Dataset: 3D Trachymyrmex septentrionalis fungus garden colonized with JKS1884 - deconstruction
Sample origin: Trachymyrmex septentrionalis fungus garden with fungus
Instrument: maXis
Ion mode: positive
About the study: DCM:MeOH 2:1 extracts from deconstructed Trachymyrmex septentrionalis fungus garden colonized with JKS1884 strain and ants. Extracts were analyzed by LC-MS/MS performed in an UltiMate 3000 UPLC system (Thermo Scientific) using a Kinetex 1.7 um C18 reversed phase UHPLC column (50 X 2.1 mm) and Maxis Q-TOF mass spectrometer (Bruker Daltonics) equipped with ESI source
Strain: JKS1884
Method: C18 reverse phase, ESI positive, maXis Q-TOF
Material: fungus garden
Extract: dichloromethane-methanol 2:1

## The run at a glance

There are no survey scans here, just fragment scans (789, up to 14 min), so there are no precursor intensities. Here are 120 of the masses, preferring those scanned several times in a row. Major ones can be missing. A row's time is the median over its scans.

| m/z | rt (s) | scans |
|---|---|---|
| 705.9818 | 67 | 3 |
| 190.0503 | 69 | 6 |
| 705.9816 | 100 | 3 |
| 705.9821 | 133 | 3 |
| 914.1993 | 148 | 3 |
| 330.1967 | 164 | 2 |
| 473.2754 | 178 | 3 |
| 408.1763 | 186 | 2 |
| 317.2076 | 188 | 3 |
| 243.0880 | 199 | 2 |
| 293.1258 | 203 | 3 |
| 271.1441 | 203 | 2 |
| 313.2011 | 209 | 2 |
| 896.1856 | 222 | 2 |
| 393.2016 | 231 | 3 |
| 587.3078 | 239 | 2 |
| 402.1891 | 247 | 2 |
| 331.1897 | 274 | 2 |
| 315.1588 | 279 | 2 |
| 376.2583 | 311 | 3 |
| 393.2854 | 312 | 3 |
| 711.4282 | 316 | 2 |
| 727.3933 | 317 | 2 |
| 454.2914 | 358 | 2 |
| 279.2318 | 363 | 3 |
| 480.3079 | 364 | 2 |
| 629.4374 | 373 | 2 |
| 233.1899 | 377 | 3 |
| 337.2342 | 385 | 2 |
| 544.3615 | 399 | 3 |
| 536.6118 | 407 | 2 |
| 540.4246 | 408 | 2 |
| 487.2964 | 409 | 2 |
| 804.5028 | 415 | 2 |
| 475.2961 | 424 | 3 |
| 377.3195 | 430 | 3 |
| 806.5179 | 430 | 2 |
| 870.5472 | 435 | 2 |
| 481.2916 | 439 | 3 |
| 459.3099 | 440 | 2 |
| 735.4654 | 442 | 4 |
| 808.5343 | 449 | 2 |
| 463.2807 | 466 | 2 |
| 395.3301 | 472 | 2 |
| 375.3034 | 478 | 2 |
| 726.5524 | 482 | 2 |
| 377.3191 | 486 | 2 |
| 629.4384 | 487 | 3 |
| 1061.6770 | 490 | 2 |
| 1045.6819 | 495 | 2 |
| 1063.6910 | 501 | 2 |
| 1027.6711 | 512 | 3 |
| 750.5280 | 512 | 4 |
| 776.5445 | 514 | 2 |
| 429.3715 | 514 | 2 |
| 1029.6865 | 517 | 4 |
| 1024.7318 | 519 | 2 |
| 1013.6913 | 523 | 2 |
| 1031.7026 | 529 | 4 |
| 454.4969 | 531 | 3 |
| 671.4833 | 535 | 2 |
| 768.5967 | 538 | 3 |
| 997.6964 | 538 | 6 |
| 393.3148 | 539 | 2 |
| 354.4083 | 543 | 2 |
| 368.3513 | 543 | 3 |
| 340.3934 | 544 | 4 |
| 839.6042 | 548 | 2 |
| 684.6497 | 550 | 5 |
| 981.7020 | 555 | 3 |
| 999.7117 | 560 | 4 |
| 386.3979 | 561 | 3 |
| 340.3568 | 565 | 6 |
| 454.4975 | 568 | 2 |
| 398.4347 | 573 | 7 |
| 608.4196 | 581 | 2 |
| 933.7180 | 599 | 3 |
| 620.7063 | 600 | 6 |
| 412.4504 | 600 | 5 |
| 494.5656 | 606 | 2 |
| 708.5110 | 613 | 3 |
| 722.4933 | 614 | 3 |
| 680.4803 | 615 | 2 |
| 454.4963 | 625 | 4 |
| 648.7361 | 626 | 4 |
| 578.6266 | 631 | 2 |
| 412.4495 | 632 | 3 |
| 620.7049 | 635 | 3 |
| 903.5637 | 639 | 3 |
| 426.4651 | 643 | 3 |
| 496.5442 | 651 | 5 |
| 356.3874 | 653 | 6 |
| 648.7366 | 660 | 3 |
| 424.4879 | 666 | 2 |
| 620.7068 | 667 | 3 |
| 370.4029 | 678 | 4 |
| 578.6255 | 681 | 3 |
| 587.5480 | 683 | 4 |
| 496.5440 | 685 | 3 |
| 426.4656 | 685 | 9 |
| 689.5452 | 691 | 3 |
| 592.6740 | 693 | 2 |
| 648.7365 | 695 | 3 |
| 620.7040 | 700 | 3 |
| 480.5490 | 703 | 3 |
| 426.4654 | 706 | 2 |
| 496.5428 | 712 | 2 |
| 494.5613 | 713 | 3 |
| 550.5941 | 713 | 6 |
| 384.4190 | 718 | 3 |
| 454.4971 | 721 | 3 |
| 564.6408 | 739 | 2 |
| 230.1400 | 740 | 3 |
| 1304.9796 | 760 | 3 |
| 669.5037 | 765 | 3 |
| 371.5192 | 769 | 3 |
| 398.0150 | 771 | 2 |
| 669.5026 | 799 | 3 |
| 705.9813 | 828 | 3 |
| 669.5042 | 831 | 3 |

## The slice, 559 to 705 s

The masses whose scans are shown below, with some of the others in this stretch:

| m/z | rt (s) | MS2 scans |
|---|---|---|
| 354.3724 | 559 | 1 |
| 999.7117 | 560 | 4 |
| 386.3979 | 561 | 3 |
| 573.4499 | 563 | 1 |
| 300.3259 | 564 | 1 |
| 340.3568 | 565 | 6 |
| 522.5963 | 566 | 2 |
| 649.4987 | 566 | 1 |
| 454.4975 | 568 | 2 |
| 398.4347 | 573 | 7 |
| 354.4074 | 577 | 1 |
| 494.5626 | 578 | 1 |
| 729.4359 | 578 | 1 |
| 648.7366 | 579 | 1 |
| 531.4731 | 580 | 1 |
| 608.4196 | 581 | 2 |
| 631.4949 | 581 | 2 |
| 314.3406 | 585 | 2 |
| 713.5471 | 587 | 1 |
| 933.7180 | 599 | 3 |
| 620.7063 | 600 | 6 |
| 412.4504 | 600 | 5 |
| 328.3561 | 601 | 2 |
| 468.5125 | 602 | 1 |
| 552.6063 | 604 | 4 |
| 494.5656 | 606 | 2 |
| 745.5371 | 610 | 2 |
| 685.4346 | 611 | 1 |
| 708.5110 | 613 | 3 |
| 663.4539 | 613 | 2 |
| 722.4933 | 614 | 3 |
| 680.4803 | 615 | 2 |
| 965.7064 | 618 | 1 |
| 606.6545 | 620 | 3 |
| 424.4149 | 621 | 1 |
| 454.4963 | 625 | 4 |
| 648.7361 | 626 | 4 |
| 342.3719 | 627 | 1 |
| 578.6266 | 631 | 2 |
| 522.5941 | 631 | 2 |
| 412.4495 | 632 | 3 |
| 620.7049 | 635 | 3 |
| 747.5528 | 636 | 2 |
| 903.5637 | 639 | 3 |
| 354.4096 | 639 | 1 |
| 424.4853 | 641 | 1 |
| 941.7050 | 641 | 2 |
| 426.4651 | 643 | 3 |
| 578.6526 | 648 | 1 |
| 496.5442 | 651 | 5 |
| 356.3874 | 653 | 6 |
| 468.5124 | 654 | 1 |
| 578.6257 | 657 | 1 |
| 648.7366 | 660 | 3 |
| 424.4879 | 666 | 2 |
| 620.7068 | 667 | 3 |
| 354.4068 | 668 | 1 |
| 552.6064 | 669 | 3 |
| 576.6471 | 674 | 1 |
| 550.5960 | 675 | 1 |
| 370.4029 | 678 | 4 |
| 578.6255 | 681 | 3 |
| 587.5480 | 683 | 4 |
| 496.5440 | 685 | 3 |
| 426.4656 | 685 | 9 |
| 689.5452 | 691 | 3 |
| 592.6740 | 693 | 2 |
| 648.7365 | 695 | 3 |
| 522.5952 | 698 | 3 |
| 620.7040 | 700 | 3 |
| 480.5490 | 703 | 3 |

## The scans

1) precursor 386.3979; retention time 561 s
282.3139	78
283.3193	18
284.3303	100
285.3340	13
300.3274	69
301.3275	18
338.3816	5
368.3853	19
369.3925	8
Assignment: Tentative composition C24H52NO2+. This ion alone may not settle the call. Estimated probability 0.61.
Peaks: 284.3303: C19H42N+; 300.3274: C19H42NO+ loss of C5H10O

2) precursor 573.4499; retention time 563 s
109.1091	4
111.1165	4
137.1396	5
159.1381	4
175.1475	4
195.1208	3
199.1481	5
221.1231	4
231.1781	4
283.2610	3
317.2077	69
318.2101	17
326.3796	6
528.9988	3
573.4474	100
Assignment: C34H62NaO5+; most likely C34H62O5 as [M+Na]+. No structure assigned. Estimated probability 0.72.
Peaks: 111.1165: C8H15+; 159.1381: C9H19O2+; 175.1475: C13H19+; 199.1481: C15H19+; 317.2077: C18H30NaO3+; 573.4474: C34H62NaO5+ (precursor)
Possible structures for C34H62O5 [M+Na]+ (probability): 0.05 CCCCCCCCCCCCCCCC(=O)OC1C=CC(=O)OC(CCCCC)CCCCCC(O)CC1 (in silico); 0.04 CCCCCCCCCCCCCCCC(=O)OC1C=CC(=O)OC(C)CCCCCCCCCCCC1O (in silico); 0.03 CCCCCC=CC1OC1C(CCCCCCCC(=O)O)OC(=O)CCCCCCCCCCCCCCC (in silico); 0.88 other

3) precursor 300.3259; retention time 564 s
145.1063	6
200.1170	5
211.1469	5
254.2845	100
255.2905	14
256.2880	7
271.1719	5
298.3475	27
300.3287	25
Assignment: Tentative composition C19H42NO+. May be an in-source fragment. Estimated probability 0.71.
Peaks: 254.2845: C17H36N+ loss of C2H6O; 300.3287: C19H42NO+ (precursor)

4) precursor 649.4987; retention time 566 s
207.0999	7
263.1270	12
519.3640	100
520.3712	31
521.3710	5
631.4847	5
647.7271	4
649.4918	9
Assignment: Tentative composition C37H70NaO7+. This scan alone may not settle the call. Estimated probability 0.76.
Peaks: 207.0999: C10H16NaO3+; 519.3640: C29H52NaO6+

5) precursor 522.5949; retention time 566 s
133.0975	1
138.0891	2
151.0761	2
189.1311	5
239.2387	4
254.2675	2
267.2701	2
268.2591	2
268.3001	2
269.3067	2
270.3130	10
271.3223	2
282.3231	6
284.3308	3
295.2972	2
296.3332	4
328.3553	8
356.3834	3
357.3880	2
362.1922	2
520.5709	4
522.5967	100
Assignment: Ion formula C36H76N+; adduct and structure open. This scan alone may not settle the call.

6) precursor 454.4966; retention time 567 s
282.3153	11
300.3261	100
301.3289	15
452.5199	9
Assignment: Tentative composition C30H64NO+. Estimated probability 0.81.
Peaks: 282.3153: C19H40N+; 300.3261: C19H42NO+

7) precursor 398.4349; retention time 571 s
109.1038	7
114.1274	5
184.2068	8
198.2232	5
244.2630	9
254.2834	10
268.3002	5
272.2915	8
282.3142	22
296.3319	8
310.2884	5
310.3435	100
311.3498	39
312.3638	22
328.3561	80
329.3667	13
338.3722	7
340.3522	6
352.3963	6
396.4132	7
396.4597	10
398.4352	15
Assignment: Tentative composition C26H56NO+. This scan alone may not settle the call.

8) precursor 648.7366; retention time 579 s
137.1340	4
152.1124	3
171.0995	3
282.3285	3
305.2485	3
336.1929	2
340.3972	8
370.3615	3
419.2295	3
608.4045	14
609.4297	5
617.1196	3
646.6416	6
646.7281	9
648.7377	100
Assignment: Tentative composition C45H94N+. This scan alone may not settle the call.

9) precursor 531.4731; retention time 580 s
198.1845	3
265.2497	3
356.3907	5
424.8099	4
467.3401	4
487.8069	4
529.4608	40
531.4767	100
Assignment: Tentative formulas, best first: C30H63N2O5+ 0.08.

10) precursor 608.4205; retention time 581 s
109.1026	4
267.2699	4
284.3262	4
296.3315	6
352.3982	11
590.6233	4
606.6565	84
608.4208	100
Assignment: Tentative composition C36H60NNaO3P+. This ion alone may not settle the call.

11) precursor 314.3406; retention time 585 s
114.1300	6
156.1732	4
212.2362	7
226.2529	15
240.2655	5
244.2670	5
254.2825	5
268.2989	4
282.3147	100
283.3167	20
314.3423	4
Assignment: Mass differences fit CH4O to 282.3147. Tentative formulas, best first: C20H44NO+ 0.55. If right, neutral C20H43NO, [M+H]+. Under C20H44NO+: fragment formulas: 282.3147 C19H40N+, 268.2989 C18H38N+, 226.2529 C15H32N+.

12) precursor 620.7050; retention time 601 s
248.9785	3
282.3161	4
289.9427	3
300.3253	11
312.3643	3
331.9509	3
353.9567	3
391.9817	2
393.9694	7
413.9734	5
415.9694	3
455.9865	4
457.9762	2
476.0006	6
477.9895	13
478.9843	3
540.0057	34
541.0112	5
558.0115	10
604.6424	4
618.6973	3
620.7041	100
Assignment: Likely inorganic or metal-containing ion. Estimated probability 0.80.

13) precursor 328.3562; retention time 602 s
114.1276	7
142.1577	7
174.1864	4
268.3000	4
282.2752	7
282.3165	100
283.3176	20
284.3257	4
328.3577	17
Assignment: C21H46NO+; most likely C21H45NO as [M+H]+. No structure assigned. This scan alone may not settle the call. Estimated probability 0.84.
Peaks: 114.1276: C7H16N+; 174.1864: C10H24NO+; 268.3000: C18H38N+ loss of C3H8O; 282.3165: C19H40N+ loss of C2H6O; 328.3577: C21H46NO+ (precursor)

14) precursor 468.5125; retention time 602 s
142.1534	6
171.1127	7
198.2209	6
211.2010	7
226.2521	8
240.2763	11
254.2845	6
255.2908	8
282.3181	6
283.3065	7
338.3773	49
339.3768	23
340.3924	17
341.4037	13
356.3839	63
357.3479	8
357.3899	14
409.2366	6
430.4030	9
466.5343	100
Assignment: Tentative composition C31H66NO+. Much of the strong signal is not assigned to this ion.

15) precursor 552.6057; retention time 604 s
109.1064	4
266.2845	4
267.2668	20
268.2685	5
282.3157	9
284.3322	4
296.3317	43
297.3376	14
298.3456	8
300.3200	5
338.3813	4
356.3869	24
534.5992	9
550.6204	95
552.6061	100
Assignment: Tentative composition C37H78NO+.

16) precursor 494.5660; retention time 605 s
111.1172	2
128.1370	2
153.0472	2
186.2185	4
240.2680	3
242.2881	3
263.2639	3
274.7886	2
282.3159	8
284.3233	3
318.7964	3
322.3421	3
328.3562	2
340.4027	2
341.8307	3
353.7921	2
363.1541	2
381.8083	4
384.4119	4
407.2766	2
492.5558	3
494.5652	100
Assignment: Tentative composition C34H72N+.

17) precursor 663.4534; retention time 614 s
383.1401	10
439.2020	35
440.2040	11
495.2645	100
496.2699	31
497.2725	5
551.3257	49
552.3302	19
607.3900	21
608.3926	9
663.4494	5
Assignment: [M+H]+, C42H63O4P, CC(C)(C)c1ccc(OP(=O)(Oc2ccc(C(C)(C)C)cc2C(C)(C)C)Oc2ccc(C(C)(C)C)cc2C(C)(C)C)c(C(C)(C)C)c1, Tris(2,4-di-tert-butylphenyl)phosphate [level 2].
Peaks: 383.1401: C22H24O4P+; 439.2020: C26H32O4P+; 495.2645: C30H40O4P+; 607.3900: C38H56O4P+ loss of C4H8; 663.4494: C42H64O4P+ (precursor)

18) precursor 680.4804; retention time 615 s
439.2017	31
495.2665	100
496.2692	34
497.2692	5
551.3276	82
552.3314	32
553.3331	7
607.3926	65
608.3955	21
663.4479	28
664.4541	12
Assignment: Appears at about the same time as scan 17, and together they fit one molecule, C42H63O4P, as [M+H]+ there and [M+NH4]+ here. Likely Tris(2,4-di-tert-butylphenyl)phosphate, CC(C)(C)c1ccc(OP(=O)(Oc2ccc(C(C)(C)C)cc2C(C)(C)C)Oc2ccc(C(C)(C)C)cc2C(C)(C)C)c(C(C)(C)C)c1 (C42H63O4P, [M+NH4]+). Estimated probability 0.80.
Peaks: 439.2017: C26H32O4P+; 495.2665: C30H40O4P+; 551.3276: C34H48O4P+; 607.3926: C38H56O4P+ loss of C4H11N
Possible structures for C42H63O4P [M+NH4]+ (probability): 0.80 Tris(2,4-di-tert-butylphenyl)phosphate, CC(C)(C)c1ccc(OP(=O)(Oc2ccc(C(C)(C)C)cc2C(C)(C)C)Oc2ccc(C(C)(C)C)cc2C(C)(C)C)c(C(C)(C)C)c1; 0.20 other

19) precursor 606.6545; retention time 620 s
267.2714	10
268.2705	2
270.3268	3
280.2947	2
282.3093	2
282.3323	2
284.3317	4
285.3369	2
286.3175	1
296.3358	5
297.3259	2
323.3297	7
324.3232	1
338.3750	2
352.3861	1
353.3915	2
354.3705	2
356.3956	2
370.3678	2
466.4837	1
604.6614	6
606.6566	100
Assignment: Likely siloxane background ion. This scan alone may not settle the call. Estimated probability 0.93.

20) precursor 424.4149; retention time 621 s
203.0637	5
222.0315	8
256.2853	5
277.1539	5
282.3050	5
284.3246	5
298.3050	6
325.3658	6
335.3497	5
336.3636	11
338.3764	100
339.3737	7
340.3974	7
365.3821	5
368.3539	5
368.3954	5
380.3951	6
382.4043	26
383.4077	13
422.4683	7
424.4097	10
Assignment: Tentative composition C27H54NO2+. This scan alone may not settle the call.

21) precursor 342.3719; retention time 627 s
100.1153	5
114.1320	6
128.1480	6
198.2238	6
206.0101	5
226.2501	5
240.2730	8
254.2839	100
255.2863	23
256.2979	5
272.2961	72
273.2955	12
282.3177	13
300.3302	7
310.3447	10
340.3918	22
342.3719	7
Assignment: Tentative formulas, best first: C22H48NO+ 0.22.

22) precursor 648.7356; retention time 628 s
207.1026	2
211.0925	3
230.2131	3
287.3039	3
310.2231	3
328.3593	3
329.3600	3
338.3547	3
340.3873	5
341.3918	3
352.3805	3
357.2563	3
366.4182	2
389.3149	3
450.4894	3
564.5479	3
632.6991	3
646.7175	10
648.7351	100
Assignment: Tentative composition C45H94N+. This scan alone may not settle the call.

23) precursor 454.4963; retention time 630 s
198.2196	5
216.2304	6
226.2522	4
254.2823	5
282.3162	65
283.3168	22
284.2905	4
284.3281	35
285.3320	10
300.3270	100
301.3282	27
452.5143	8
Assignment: Tentative composition C30H64NO+. This scan alone may not settle the call. Estimated probability 0.76.
Peaks: 226.2522: C15H32N+; 282.3162: C19H40N+; 300.3270: C19H42NO+

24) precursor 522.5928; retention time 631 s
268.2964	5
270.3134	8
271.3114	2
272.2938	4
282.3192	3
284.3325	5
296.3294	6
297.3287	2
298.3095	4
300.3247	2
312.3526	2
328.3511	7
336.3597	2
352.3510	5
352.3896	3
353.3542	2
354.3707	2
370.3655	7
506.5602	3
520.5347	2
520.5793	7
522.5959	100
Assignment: Ion formula C36H76N+; adduct and structure open. This scan alone may not settle the call.

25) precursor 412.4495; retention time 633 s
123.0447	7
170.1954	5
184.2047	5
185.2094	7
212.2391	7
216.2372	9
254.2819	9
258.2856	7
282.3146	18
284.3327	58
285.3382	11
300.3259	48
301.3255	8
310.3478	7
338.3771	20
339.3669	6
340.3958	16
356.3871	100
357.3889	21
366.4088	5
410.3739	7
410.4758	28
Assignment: Tentative composition C27H58NO+. This scan alone may not settle the call. Estimated probability 0.88.
Peaks: 282.3146: C19H40N+; 284.3327: C19H42N+; 300.3259: C19H42NO+; 310.3478: C21H44N+; 338.3771: C23H48N+ loss of C4H10O; 340.3958: C23H50N+ loss of C4H8O; 366.4088: C25H52N+ loss of C2H6O

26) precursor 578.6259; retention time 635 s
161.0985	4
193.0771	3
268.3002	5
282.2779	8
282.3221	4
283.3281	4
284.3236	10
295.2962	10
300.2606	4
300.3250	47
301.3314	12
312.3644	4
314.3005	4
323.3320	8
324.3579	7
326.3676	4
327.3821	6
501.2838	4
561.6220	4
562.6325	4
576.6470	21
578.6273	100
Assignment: Tentative composition C39H80NO+. This scan alone may not settle the call.

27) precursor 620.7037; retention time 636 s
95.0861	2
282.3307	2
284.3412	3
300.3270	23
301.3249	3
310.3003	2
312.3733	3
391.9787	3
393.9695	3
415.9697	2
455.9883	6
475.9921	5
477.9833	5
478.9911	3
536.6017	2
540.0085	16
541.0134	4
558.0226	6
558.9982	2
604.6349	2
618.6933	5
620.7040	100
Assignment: Likely inorganic or metal-containing ion. This scan alone may not settle the call. Estimated probability 0.73.

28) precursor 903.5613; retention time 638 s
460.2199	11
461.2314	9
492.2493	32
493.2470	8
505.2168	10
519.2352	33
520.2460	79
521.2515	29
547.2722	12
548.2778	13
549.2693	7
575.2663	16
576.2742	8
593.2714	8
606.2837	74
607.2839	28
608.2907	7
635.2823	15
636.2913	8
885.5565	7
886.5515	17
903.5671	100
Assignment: Tentative composition C55H75N4O7+. The call may need more than this one scan. Estimated probability 0.66.
Peaks: 492.2493: C28H34N3O5+; 519.2352: C29H33N3O6+•; 520.2460: C29H34N3O6+; 549.2693: C30H37N4O6+; 575.2663: C35H35N4O4+; 606.2837: C38H40NO6+; 607.2839: C37H39N2O6+; 885.5565: C55H73N4O6+ loss of H2O; 903.5671: C55H75N4O7+ (precursor)

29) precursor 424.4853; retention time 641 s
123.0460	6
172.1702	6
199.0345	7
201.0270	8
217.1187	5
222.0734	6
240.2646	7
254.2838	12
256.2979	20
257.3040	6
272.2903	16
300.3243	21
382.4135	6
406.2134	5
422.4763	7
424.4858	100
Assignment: Tentative composition C29H62N+. This scan alone may not settle the call.

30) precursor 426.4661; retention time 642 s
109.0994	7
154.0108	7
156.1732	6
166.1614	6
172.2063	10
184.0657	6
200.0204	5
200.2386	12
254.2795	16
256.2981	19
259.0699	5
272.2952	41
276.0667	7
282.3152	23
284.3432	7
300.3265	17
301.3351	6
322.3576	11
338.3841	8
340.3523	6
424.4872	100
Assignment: Tentative composition C28H60NO+. This scan alone may not settle the call.

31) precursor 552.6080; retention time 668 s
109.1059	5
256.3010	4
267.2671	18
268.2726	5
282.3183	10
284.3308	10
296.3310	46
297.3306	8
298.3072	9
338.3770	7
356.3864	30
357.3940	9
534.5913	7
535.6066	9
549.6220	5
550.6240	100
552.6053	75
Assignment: Tentative composition C37H78NO+.

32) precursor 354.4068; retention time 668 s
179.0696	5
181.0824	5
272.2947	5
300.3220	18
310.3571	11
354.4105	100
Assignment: Tentative composition C24H52N+. This scan alone may not settle the call.

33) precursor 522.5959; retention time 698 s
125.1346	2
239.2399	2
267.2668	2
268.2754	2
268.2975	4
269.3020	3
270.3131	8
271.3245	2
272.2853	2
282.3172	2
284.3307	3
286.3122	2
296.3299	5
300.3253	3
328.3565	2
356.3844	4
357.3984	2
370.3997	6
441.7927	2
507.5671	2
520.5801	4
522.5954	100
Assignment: Tentative composition C36H76N+.

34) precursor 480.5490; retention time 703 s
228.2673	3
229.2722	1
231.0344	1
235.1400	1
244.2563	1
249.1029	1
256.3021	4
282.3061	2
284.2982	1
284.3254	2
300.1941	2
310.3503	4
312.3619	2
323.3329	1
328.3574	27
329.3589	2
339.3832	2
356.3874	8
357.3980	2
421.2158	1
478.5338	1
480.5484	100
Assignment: Tentative composition C33H70N+. This scan alone may not settle the call.

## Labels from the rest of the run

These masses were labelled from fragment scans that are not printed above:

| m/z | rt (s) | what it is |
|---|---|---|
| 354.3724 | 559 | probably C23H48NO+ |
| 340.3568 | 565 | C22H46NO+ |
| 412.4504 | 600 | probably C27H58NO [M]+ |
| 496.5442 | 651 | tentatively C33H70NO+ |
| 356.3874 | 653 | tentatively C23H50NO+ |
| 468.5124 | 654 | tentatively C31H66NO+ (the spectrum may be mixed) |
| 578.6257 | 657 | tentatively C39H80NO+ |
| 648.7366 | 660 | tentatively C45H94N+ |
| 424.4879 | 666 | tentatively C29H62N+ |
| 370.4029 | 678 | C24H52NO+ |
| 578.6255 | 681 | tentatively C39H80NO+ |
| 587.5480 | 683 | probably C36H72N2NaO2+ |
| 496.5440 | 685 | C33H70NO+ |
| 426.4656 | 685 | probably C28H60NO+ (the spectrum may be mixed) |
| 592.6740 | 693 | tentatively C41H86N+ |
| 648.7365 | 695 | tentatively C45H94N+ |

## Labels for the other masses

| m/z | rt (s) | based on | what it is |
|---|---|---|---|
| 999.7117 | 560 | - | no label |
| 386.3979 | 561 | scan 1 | tentatively C24H52NO2+ |
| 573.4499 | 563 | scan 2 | probably C34H62O5 [M+Na]+ |
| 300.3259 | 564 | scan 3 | tentatively C19H42NO+ |
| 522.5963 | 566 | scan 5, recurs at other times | probably C36H76N+ (perhaps background, or a peak's tail) |
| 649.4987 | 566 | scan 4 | tentatively C37H70NaO7+ |
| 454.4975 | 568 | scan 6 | tentatively C30H64NO+ |
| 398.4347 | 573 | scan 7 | tentatively C26H56NO+ |
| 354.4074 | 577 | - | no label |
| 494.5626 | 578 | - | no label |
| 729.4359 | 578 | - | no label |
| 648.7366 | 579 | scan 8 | tentatively C45H94N+ |
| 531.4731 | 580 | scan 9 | no label |
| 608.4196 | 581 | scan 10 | tentatively C36H60NNaO3P+ |
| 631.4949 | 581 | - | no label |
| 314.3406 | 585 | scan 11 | no label |
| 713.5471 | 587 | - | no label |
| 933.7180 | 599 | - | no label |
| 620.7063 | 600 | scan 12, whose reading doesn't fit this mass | no label |
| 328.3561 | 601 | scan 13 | probably C21H45NO [M+H]+ |
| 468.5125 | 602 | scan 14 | tentatively C31H66NO+ (the spectrum may be mixed) |
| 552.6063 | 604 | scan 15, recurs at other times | tentatively C37H78NO+ (perhaps background, or a peak's tail) |
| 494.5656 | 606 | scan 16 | tentatively C34H72N+ |
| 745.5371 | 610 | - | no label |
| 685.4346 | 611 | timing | probably [M+Na]+ of the molecule that gives 663.4539 (putatively Tris(2,4-di-tert-butylphenyl)phosphate), usually a lab contaminant |
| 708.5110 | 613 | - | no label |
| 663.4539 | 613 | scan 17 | putatively Tris(2,4-di-tert-butylphenyl)phosphate, C42H63O4P [M+H]+, usually a lab contaminant |
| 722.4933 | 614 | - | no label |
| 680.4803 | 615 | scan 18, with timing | probably [M+NH4]+ of the molecule that gives 663.4539 (putatively Tris(2,4-di-tert-butylphenyl)phosphate), usually a lab contaminant |
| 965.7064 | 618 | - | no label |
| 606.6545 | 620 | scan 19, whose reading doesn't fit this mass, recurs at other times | no label (perhaps background, or a peak's tail) |
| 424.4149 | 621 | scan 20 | tentatively C27H54NO2+ |
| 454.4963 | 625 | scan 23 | tentatively C30H64NO+ |
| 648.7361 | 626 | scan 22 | tentatively C45H94N+ |
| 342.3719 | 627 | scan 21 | no label |
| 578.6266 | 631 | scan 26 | tentatively C39H80NO+ |
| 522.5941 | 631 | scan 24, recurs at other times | probably C36H76N+ (perhaps background, or a peak's tail) |
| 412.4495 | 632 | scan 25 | tentatively C27H58NO+ |
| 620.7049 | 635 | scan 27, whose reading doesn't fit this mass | no label |
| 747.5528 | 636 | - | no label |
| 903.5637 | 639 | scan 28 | tentatively C55H75N4O7+ |
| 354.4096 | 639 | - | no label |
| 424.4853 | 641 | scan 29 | tentatively C29H62N+ |
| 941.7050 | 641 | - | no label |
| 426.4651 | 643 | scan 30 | tentatively C28H60NO+ |
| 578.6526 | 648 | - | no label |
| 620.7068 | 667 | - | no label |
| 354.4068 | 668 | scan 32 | tentatively C24H52N+ |
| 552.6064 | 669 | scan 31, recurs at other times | tentatively C37H78NO+ (perhaps background, or a peak's tail) |
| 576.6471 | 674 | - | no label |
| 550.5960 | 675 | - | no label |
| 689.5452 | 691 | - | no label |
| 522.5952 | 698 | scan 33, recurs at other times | tentatively C36H76N+ (perhaps background, or a peak's tail) |
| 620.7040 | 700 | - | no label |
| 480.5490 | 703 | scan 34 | tentatively C33H70N+ |

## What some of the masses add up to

- At 613 s, 3 masses probably come from one molecule, putatively Tris(2,4-di-tert-butylphenyl)phosphate (C42H63O4P), usually a lab contaminant: 663.4539 [M+H]+, 685.4346 [M+Na]+ and 680.4803 [M+NH4]+.